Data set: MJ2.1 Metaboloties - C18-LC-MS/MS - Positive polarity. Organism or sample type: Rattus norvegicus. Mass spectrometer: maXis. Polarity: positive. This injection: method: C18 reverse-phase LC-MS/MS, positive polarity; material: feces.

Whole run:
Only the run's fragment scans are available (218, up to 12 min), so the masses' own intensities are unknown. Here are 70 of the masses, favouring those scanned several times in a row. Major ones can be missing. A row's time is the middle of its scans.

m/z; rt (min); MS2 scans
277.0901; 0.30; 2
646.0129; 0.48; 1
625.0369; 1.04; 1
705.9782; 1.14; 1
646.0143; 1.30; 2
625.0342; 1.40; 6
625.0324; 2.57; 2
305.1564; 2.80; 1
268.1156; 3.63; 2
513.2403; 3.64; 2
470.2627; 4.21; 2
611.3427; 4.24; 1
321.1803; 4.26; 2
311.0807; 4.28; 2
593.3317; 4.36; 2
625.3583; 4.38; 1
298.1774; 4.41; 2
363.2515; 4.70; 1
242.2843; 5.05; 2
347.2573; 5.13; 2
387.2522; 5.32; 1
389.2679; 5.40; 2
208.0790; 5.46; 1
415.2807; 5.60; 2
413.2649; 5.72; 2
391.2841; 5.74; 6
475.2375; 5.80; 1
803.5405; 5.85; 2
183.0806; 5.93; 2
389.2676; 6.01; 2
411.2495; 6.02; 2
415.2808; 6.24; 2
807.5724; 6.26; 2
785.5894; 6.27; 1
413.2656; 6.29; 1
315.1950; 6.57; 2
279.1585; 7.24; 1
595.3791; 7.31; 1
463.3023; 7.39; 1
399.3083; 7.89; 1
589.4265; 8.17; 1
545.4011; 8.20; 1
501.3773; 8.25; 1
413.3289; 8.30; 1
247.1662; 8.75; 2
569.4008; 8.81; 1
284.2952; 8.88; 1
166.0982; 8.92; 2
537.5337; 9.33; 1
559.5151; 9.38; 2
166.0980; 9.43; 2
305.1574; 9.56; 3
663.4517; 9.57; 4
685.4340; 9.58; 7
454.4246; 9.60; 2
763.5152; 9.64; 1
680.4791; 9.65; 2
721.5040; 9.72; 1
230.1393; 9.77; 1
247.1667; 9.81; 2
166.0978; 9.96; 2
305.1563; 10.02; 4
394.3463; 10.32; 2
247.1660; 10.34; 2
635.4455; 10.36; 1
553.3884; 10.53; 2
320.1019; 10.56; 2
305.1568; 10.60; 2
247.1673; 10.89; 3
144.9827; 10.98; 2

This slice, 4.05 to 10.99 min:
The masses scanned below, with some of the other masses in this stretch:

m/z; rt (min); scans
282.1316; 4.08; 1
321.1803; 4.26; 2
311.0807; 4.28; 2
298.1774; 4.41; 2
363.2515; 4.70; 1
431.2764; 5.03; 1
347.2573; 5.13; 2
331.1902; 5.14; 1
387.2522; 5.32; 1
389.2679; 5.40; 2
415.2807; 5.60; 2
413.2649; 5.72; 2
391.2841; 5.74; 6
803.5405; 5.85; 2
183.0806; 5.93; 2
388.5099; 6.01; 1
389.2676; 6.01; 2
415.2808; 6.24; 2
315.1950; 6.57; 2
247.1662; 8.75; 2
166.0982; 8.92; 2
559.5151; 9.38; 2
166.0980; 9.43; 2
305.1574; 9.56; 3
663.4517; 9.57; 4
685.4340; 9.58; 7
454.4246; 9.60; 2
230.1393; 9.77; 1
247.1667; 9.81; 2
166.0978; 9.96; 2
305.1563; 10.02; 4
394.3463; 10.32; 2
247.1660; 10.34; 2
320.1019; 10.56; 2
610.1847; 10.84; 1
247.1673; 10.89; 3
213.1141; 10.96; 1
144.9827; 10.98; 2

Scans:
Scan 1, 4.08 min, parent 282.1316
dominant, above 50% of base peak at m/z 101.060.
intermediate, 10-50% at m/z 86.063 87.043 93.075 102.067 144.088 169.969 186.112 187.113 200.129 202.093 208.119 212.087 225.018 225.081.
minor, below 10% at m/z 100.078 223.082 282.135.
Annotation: Small ions: 101.060 C5H9O2+, 87.043 C4H7O2+.

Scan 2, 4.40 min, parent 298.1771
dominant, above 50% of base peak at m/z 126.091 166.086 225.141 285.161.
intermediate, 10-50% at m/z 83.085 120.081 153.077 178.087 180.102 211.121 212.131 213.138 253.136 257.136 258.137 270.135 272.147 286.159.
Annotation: Small ions: 120.081 C8H10N+, 83.085 C6H11+.

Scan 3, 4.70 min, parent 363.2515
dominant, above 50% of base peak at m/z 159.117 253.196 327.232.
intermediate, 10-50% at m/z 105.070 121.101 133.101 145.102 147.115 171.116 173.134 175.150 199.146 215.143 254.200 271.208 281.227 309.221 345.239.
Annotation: The ion is C22H35O4+.

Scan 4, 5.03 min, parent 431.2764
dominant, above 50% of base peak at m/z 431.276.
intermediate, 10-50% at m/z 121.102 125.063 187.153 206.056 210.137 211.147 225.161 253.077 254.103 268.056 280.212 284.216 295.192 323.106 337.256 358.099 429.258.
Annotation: Ion formula probably C24H40NaO5+. A better scan would help confirm this.

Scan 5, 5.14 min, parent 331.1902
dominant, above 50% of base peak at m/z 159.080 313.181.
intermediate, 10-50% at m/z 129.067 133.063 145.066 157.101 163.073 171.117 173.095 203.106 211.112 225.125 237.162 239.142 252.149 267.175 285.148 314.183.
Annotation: [M+H]+ of C20H26O4; probably 15-Hydroxy-7-oxodehydroabietic acid, CC(C)(O)c1ccc2c(c1)C(=O)CC1C(C)(C(=O)O)CCCC21C or a near isomer.

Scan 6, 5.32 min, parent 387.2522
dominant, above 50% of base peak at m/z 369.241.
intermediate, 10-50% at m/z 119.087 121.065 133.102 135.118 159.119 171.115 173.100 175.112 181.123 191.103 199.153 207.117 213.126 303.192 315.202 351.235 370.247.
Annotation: The ion is C24H35O4+. Some main peaks are unassigned, so the spectrum may be mixed.

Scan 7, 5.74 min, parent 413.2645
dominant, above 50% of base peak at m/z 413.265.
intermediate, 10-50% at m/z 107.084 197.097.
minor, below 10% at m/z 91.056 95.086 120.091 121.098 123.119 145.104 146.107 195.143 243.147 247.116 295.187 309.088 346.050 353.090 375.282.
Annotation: Ion formula probably C24H38NaO4+. A better scan would help confirm this.

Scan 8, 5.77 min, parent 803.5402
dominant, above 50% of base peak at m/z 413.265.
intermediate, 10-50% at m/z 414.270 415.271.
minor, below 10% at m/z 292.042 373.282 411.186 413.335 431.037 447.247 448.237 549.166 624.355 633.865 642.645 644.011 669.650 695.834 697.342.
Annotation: Ion formula probably C48H76NaO8+. Estimated probability 0.79.
Annotated peaks: 413.265: C24H38NaO4+

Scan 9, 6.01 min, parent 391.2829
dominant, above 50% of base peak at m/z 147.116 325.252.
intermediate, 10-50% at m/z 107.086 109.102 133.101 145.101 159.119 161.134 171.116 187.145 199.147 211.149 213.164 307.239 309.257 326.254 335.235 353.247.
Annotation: [M+H]+ of C24H38O4; probably 12-Ketolithocholic acid, CC(CCC(=O)O)C1CCC2C3CCC4CC(O)CCC4(C)C3CC(=O)C12C or a near isomer. Estimated probability 0.87. Likely class: Steroids and steroid derivatives.
Candidates for C24H38O4 [M+H]+, with the chance of each: 12-Ketolithocholic acid, CC(CCC(=O)O)C1CCC2C3CCC4CC(O)CCC4(C)C3CC(=O)C12C (50%); 7beta-Hydroxy-12-oxo-5beta-cholan-24-oic Acid, CC(CCC(=O)O)C1CCC2C3C(O)CC4CCCCC4(C)C3CC(=O)C12C (4%); not listed (46%)
Annotated peaks: 325.252: C23H33O+; 309.257: C23H33+; 213.164: C16H21+; 211.149: C16H19+; 199.147: C15H19+; 171.116: C13H15+; 147.116: C11H15+; 145.101: C11H13+; 133.101: C10H13+; 109.102: C8H13+; 107.086: C8H11+

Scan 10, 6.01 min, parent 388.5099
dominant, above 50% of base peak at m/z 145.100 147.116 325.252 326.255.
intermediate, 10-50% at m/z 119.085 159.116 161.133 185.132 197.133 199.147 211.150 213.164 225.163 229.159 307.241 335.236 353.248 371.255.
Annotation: Small ions: 161.133 C12H17+, 147.116 C11H15+, 145.100 C11H13+.

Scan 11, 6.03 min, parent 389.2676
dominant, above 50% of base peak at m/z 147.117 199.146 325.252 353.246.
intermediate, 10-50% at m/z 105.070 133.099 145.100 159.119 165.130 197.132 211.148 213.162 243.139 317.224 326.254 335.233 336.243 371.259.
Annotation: The ion is C24H37O4+. A better scan would help confirm this.

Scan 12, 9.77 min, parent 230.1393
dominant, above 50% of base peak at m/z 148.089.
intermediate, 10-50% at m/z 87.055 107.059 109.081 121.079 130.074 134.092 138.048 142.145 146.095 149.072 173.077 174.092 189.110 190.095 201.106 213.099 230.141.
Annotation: Ion formula probably C12H16N5+. This spectrum alone may not be enough to confirm it. Some main peaks are unassigned, so the spectrum may be mixed.

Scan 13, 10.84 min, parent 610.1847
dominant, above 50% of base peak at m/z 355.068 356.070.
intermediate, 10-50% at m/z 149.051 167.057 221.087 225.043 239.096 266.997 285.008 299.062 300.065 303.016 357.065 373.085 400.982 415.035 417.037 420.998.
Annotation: Likely siloxane background ion. A better scan would help confirm this. Estimated probability 0.93.

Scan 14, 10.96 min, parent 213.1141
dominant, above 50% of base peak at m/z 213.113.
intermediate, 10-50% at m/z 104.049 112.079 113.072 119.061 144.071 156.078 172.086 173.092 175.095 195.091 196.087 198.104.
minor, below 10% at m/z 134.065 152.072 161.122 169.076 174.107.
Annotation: Mass differences fit NH3 to 196.087. Small ions: 172.086 C10H10N3+, 104.049 C7H6N+.

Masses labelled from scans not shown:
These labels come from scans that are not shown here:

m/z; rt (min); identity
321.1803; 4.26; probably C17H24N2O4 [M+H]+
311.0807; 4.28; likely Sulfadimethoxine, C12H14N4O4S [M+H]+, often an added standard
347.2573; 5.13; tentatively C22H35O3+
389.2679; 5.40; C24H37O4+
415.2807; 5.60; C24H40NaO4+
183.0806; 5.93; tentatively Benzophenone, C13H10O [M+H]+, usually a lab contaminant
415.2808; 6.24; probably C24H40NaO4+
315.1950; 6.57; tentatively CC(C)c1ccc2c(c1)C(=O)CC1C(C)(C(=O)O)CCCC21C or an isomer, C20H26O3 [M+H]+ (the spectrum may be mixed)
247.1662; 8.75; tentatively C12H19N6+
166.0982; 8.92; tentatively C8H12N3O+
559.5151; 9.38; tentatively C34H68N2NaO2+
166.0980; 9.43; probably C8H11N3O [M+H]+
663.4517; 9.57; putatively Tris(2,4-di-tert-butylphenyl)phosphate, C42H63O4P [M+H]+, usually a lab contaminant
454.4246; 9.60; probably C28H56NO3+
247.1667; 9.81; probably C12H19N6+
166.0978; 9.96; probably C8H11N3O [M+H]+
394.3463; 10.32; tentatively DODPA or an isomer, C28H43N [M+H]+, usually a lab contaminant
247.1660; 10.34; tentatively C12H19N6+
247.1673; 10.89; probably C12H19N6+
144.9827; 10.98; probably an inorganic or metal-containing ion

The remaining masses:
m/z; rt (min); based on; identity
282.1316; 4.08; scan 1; not assigned
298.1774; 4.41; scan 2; not assigned
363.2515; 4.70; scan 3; probably C22H35O4+
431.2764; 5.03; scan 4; tentatively C24H40NaO5+
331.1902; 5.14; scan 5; likely 15-Hydroxy-7-oxodehydroabietic acid or an isomer, C20H26O4 [M+H]+
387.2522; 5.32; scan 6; probably C24H35O4+ (the spectrum may be mixed)
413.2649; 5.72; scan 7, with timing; probably [M+Na]+ of the molecule that gives 391.2841 (likely 12-Ketolithocholic acid or an isomer)
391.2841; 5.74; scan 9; likely 12-Ketolithocholic acid or an isomer, C24H38O4 [M+H]+
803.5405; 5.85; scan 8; tentatively C48H76NaO8+
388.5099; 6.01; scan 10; not assigned
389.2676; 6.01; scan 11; probably C24H37O4+
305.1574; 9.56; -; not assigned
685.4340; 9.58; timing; probably [M+Na]+ of the molecule that gives 663.4517 (putatively Tris(2,4-di-tert-butylphenyl)phosphate), usually a lab contaminant
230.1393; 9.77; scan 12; tentatively C12H16N5+ (the spectrum may be mixed)
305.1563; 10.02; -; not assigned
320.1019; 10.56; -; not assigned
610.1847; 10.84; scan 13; probably a siloxane background ion
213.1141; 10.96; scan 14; not assigned

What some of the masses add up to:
- At 5.74 min, 2 masses probably come from one molecule, likely 12-Ketolithocholic acid or an isomer (C24H38O4): 391.2841 [M+H]+ and 413.2649 [M+Na]+.
- At 9.57 min, 2 masses probably come from one molecule, putatively Tris(2,4-di-tert-butylphenyl)phosphate (C42H63O4P), usually a lab contaminant: 663.4517 [M+H]+ and 685.4340 [M+Na]+.